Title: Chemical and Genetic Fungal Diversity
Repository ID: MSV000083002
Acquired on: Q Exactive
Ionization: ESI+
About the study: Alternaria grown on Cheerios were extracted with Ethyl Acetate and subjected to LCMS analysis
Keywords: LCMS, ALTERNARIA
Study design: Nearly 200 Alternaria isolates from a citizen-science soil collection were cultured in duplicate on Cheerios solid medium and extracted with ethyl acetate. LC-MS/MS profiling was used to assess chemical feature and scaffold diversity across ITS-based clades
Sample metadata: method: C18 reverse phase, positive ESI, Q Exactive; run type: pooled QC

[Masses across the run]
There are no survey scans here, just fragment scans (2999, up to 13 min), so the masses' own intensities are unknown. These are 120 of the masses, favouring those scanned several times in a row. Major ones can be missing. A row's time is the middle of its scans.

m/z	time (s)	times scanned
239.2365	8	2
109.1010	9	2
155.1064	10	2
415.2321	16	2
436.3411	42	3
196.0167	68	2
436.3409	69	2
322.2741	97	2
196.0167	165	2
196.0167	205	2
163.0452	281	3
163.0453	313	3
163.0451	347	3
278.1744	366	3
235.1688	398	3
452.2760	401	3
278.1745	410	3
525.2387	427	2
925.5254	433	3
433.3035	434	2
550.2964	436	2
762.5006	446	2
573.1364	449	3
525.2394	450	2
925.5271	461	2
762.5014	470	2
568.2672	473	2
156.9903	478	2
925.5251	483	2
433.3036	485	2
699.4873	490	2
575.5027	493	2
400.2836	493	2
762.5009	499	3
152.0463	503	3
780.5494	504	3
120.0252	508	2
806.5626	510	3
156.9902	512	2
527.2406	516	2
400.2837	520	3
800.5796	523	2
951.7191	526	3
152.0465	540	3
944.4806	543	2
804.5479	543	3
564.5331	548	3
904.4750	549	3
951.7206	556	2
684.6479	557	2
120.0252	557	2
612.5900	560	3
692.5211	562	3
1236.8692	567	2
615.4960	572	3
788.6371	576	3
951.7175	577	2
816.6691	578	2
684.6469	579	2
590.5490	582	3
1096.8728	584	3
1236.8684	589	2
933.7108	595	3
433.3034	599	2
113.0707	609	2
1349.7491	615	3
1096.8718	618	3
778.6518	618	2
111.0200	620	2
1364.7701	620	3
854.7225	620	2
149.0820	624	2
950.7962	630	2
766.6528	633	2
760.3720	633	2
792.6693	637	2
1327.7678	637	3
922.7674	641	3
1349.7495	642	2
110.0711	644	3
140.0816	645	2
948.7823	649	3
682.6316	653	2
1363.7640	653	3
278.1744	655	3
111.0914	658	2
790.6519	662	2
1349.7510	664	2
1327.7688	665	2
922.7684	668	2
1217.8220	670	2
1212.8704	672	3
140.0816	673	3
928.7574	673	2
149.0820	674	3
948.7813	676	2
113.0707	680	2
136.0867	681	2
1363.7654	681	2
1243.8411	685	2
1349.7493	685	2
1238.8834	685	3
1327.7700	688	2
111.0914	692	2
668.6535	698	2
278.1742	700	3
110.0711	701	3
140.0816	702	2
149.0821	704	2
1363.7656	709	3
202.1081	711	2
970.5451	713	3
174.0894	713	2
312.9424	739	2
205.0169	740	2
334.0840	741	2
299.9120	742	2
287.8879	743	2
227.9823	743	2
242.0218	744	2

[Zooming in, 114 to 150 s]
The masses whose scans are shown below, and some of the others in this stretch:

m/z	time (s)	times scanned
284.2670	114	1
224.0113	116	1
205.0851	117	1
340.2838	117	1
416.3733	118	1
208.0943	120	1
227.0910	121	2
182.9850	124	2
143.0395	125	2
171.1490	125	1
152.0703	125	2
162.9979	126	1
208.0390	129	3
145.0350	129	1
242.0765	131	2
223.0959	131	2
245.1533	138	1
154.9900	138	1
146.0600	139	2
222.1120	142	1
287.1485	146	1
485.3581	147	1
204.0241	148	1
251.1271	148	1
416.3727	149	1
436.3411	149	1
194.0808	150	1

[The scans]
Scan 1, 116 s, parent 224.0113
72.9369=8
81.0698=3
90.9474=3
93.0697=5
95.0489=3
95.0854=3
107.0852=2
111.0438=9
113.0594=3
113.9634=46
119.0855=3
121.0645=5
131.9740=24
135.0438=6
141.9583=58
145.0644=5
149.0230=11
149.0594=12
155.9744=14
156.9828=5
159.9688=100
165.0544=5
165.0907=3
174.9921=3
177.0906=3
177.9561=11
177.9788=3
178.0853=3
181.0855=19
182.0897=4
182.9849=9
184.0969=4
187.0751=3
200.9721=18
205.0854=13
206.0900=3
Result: Reads as iron adduct ion (FeC7H10N3O2+).

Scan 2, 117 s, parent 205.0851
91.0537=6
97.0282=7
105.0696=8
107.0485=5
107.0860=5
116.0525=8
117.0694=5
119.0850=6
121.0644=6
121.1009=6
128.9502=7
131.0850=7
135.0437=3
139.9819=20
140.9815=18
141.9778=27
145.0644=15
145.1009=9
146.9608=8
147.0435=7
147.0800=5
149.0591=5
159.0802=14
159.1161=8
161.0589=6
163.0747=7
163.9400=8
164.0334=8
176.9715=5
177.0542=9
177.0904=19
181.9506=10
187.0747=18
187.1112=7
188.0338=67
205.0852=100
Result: Ion formula C12H13O3+; adduct and structure open. A better scan would help confirm this.

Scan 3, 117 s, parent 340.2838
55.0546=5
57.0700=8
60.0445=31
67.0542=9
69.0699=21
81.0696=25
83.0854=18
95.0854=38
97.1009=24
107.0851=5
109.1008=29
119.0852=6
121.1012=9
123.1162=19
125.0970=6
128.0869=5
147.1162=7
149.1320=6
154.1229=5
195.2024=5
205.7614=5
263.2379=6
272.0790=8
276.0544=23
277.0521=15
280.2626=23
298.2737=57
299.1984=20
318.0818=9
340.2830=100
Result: C20H38NO3+; most likely C20H37NO3 as [M+H]+. No structure assigned.
Peaks: 55.0546 C4H7+ | 57.0700 C4H9+ | 60.0445 C2H6NO+ | 67.0542 C5H7+ | 69.0699 C5H9+ | 81.0696 C6H9+ | 83.0854 C6H11+ | 95.0854 C7H11+ | 97.1009 C7H13+ | 107.0851 C8H11+ | 109.1008 C8H13+ | 119.0852 C9H11+ | 121.1012 C9H13+ | 123.1162 C9H15+ | 147.1162 C11H15+ | 149.1320 C11H17+ (C9H21NO3 lost) | 154.1229 C9H16NO+ (C11H22O2 lost) | 280.2626 C18H34NO+ (C2H4O2 lost) | 298.2737 C18H36NO2+ (C2H2O lost) | 340.2830 C20H38NO3+ precursor

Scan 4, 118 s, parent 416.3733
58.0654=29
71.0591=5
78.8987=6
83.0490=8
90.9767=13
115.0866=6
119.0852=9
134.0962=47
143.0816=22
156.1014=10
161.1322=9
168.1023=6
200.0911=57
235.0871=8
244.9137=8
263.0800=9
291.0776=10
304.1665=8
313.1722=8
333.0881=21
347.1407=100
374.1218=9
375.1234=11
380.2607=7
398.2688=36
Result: Ion formula C24H50NO4+; adduct and structure open. A better scan would help confirm this. Much of the strong signal is not assigned to this ion.

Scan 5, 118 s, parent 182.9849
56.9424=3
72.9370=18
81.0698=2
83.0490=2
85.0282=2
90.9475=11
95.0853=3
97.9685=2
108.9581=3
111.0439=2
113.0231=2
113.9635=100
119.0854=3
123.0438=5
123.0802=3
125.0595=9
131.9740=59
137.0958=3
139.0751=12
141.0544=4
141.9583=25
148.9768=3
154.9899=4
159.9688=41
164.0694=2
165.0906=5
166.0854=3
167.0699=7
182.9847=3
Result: Reads as inorganic or metal-containing ion.

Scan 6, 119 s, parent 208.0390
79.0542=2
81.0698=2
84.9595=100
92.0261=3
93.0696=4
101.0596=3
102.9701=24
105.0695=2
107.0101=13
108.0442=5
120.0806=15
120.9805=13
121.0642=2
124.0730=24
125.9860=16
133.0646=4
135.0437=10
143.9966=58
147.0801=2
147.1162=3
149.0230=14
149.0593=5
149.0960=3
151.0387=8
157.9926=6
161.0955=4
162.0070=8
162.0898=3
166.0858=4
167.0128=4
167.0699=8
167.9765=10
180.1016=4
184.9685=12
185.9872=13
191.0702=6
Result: Unknown.

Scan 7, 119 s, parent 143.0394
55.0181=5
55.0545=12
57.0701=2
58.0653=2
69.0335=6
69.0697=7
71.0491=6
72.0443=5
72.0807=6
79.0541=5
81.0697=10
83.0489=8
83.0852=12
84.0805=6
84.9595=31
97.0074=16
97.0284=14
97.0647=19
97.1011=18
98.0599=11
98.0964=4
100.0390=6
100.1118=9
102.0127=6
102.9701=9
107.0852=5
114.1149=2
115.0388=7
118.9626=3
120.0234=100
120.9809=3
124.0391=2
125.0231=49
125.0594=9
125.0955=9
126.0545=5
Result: Fragments with one fitting formula: 98.0599 C5H8NO+, 97.0647 C6H9O+, 83.0489 C5H7O+, 81.0697 C6H9+, 79.0541 C6H7+, 71.0491 C4H7O+, 69.0697 C5H9+, 69.0335 C4H5O+.

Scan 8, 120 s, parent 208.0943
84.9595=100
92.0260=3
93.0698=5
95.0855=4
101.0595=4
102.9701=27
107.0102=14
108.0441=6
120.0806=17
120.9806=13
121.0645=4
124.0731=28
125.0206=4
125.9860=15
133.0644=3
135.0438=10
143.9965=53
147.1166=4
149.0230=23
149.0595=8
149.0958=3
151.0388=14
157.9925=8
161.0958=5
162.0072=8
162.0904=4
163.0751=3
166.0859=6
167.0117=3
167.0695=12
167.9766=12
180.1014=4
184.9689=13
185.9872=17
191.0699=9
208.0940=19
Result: Tentative composition C9H15NNaO3+. This ion alone may not settle the call. Much of the strong signal is not assigned to this ion.

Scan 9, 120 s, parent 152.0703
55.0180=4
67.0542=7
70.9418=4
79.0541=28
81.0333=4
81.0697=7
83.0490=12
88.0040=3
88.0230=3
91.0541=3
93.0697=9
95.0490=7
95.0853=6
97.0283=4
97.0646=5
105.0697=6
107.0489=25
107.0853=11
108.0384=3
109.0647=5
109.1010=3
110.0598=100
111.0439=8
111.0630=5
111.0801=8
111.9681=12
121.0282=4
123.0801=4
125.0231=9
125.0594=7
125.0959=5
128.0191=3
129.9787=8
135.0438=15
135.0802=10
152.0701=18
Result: C8H10NO2+; most likely C8H9NO2 as [M+H]+. No structure assigned.
Peaks: 55.0180 C3H3O+ (C5H7NO lost) | 67.0542 C5H7+ (C3H3NO2 lost) | 79.0541 C6H7+ (C2H3NO2 lost) | 81.0333 C5H5O+ (C3H5NO lost) | 81.0697 C6H9+ (C2HNO2 lost) | 83.0490 C5H7O+ (C3H3NO lost) | 93.0697 C7H9+ (CHNO2 lost) | 95.0490 C6H7O+ (C2H3NO lost) | 97.0646 C6H9O+ (C2HNO lost) | 107.0489 C7H7O+ (CH3NO lost) | 109.0647 C7H9O+ (HNCO lost) | 110.0598 C6H8NO+ (C2H2O lost) | 111.0439 C6H7O2+ (C2H3N lost) | 121.0282 C7H5O2+ (CH5N lost) | 125.0594 C7H9O2+ (HCN lost) | 135.0438 C8H7O2+ (NH3 lost) | 152.0701 C8H10NO2+ precursor
Structure candidates for C8H9NO2 [M+H]+, most likely first: 0.34 Acetaminophen, CC(=O)Nc1ccc(O)cc1 | 0.14 2-Acetamidophenol, CC(=O)Nc1ccccc1O | 0.08 3-Acetamidophenol, CC(=O)Nc1cccc(O)c1 | 0.44 none of these

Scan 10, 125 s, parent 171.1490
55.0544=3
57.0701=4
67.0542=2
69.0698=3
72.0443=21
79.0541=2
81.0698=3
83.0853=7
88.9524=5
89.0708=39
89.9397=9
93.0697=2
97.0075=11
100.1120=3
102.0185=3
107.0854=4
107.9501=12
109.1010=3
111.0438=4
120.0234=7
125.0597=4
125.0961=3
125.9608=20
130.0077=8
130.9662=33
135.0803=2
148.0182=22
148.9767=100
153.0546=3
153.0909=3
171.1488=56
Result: Tentative composition C9H19N2O+. Much of the strong signal is not assigned to this ion.

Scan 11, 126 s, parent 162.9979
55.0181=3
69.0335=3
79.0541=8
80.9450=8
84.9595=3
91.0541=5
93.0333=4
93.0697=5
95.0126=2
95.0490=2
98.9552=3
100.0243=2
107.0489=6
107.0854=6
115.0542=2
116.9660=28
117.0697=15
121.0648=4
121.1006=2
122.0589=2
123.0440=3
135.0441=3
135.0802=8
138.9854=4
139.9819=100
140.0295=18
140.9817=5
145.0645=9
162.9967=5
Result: Reads as inorganic or metal-containing ion. A better scan would help confirm this.

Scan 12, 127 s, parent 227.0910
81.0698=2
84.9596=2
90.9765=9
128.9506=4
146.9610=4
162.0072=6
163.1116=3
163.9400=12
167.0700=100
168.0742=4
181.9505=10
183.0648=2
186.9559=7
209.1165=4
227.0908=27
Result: C11H15O5+; most likely C11H14O5 as [M+H]+. No structure assigned. A better scan would help confirm this.
Peaks: 167.0700 C9H11O3+ (C2H4O2 lost) | 227.0908 C11H15O5+ precursor
Structure candidates for C11H14O5 [M+H]+, most likely first: 0.24 pyrenocine B, COc1cc(=O)oc(C)c1C(=O)CC(C)O | 0.03 Cc1c(O)c2c(oc1=O)C(C)(O)C(C)OC2 | 0.73 none of these

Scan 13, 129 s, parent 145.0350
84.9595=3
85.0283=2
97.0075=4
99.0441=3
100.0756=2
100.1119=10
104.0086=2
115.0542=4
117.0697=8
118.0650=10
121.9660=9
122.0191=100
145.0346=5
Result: Unknown.

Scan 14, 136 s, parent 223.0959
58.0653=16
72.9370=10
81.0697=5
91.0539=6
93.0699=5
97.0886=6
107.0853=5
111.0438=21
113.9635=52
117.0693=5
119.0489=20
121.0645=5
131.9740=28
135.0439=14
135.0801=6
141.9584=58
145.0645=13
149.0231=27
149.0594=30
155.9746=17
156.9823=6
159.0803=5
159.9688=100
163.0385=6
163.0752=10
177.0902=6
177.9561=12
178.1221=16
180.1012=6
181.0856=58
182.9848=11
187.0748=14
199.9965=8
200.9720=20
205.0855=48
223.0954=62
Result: C12H15O4+; most likely C12H14O4 as [M+H]+. No structure assigned.

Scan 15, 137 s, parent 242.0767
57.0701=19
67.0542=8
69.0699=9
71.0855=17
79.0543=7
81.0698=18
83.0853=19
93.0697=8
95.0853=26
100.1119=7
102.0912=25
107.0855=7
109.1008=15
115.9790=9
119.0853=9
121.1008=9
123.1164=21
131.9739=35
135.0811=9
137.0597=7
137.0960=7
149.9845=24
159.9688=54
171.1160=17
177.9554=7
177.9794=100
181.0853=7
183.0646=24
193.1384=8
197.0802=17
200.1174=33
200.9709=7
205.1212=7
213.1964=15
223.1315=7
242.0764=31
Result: Fragments with one fitting formula: 119.0853 C9H11+, 102.0912 C5H12NO+, 100.1119 C6H14N+, 95.0853 C7H11+, 93.0697 C7H9+, 83.0853 C6H11+, 81.0698 C6H9+, 67.0542 C5H7+, 57.0701 C4H9+.

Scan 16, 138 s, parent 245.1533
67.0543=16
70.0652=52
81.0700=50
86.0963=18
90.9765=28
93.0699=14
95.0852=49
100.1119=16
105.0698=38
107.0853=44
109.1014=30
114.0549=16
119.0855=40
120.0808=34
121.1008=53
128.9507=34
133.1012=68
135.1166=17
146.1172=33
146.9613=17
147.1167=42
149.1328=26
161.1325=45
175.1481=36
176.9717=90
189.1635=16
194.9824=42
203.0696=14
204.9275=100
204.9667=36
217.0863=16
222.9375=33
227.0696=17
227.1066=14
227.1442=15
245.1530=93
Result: Fragments with one fitting formula: 161.1325 C12H17+, 149.1328 C11H17+, 147.1167 C11H15+, 135.1166 C10H15+, 133.1012 C10H13+, 121.1008 C9H13+, 119.0855 C9H11+, 109.1014 C8H13+, 107.0853 C8H11+, 105.0698 C8H9+, 100.1119 C6H14N+, 95.0852 C7H11+, 93.0699 C7H9+, 86.0963 C5H12N+, 81.0700 C6H9+, 70.0652 C4H8N+, 67.0543 C5H7+.

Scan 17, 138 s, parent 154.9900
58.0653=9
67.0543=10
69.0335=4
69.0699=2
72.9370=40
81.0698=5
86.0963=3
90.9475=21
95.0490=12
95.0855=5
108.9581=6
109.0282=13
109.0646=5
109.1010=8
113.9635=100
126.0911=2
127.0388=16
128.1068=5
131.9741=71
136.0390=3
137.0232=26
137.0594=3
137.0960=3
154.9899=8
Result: Reads as iron adduct ion (FeC4H7N2O+).

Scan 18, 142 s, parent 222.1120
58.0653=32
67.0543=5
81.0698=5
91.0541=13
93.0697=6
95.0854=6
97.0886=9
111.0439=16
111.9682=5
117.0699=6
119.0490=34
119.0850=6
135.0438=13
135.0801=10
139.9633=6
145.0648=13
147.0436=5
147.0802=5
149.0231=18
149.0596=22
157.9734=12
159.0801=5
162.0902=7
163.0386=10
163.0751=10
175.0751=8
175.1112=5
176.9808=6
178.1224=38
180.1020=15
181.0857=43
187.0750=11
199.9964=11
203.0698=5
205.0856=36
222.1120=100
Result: Ion formula C12H16NO3+; adduct and structure open.
Peaks: 67.0543 C5H7+ (C7H9NO3 lost) | 81.0698 C6H9+ (C6H7NO3 lost) | 91.0541 C7H7+ (C5H9NO3 lost) | 93.0697 C7H9+ (C5H7NO3 lost) | 95.0854 C7H11+ (C5H5NO3 lost) | 111.0439 C6H7O2+ (C6H9NO lost) | 117.0699 C9H9+ (C3H7NO3 lost) | 119.0490 C8H7O+ (C4H9NO2 lost) | 119.0850 C9H11+ (C3H5NO3 lost) | 135.0438 C8H7O2+ (C4H9NO lost) | 135.0801 C9H11O+ (C3H5NO2 lost) | 145.0648 C10H9O+ (C2H7NO2 lost) | 147.0436 C9H7O2+ (C3H9NO lost) | 147.0802 C10H11O+ (C2H5NO2 lost) | 149.0231 C8H5O3+ (C4H11N lost) | 149.0596 C9H9O2+ (C3H7NO lost) | 159.0801 C11H11O+ (CH5NO2 lost) | 162.0902 C10H12NO+ (C2H4O2 lost) | 163.0386 C9H7O3+ (C3H9N lost) | 163.0751 C10H11O2+ (C2H5NO lost) | 175.0751 C11H11O2+ (CH5NO lost) | 178.1224 C11H16NO+ (CO2 lost) | 180.1020 C10H14NO2+ (C2H2O lost) | 181.0857 C10H13O3+ (C2H3N lost) | 187.0750 C12H11O2+ (H2O + NH3 lost) | 205.0856 C12H13O3+ (NH3 lost) | 222.1120 C12H16NO3+ precursor

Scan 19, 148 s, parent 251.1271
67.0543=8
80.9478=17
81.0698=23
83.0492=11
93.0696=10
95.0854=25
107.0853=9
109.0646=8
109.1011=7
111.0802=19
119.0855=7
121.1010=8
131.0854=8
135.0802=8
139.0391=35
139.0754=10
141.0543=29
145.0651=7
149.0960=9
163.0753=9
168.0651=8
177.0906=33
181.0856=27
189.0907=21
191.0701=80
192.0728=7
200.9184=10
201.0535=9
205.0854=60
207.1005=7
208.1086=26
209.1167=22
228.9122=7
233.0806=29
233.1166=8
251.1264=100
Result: C14H19O4+; most likely C14H18O4 as [M+H]+. No structure assigned.
Peaks: 67.0543 C5H7+ (C9H12O4 lost) | 81.0698 C6H9+ (C8H10O4 lost) | 83.0492 C5H7O+ (C9H12O3 lost) | 93.0696 C7H9+ (C7H10O4 lost) | 95.0854 C7H11+ (C7H8O4 lost) | 107.0853 C8H11+ (C6H8O4 lost) | 109.0646 C7H9O+ (C7H10O3 lost) | 109.1011 C8H13+ (C6H6O4 lost) | 111.0802 C7H11O+ (C7H8O3 lost) | 119.0855 C9H11+ (C5H8O4 lost) | 121.1010 C9H13+ (C5H6O4 lost) | 131.0854 C10H11+ (C4H8O4 lost) | 135.0802 C9H11O+ (C5H8O3 lost) | 139.0391 C7H7O3+ (C7H12O lost) | 139.0754 C8H11O2+ (C6H8O2 lost) | 141.0543 C7H9O3+ (C7H10O lost) | 145.0651 C10H9O+ (C4H10O3 lost) | 149.0960 C10H13O+ (C4H6O3 lost) | 163.0753 C10H11O2+ (C4H8O2 lost) | 177.0906 C11H13O2+ (C3H6O2 lost) | 181.0856 C10H13O3+ (C4H6O lost) | 189.0907 C12H13O2+ (C2H6O2 lost) | 191.0701 C11H11O3+ (C3H8O lost) | 205.0854 C12H13O3+ (C2H6O lost) | 207.1005 C12H15O3+ (C2H4O lost) | 208.1086 C12H16O3+• | 209.1167 C12H17O3+ (C2H2O lost) | 233.1166 C14H17O3+ (H2O lost) | 251.1264 C14H19O4+ precursor

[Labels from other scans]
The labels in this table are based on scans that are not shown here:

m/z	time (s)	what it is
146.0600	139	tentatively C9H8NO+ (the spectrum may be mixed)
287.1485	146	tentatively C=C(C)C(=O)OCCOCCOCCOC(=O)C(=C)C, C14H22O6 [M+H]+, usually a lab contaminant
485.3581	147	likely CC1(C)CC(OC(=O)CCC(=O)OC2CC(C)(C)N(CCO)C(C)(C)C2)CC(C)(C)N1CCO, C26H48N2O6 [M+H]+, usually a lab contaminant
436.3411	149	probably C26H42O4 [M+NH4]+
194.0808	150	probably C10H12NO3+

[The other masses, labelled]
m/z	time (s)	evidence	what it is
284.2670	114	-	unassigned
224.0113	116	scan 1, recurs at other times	probably an iron adduct ion (perhaps background, or a peak's tail)
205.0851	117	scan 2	probably C12H13O3+
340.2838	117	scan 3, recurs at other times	probably C20H37NO3 [M+H]+ (perhaps background, or a peak's tail)
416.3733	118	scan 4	probably C24H50NO4+ (the spectrum may be mixed)
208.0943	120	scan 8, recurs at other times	tentatively C9H15NNaO3+ (the spectrum may be mixed) (perhaps background, or a peak's tail)
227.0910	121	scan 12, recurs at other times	probably C11H14O5 [M+H]+ (perhaps background, or a peak's tail)
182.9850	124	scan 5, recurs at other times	probably an inorganic or metal-containing ion (perhaps background, or a peak's tail)
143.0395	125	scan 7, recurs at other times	unassigned (perhaps background, or a peak's tail)
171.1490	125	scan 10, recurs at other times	tentatively C9H19N2O+ (the spectrum may be mixed) (perhaps background, or a peak's tail)
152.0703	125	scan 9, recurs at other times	probably C8H9NO2 [M+H]+ (perhaps background, or a peak's tail)
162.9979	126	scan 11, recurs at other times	probably an inorganic or metal-containing ion (perhaps background, or a peak's tail)
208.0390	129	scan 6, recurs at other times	unassigned (perhaps background, or a peak's tail)
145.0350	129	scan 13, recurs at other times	unassigned (perhaps background, or a peak's tail)
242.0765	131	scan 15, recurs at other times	unassigned (perhaps background, or a peak's tail)
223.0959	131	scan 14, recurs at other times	probably C12H14O4 [M+H]+ (perhaps background, or a peak's tail)
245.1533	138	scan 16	unassigned
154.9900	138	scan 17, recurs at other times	probably an iron adduct ion (perhaps background, or a peak's tail)
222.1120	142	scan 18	C12H16NO3+
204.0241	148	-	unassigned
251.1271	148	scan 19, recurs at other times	probably C14H18O4 [M+H]+ (perhaps background, or a peak's tail)
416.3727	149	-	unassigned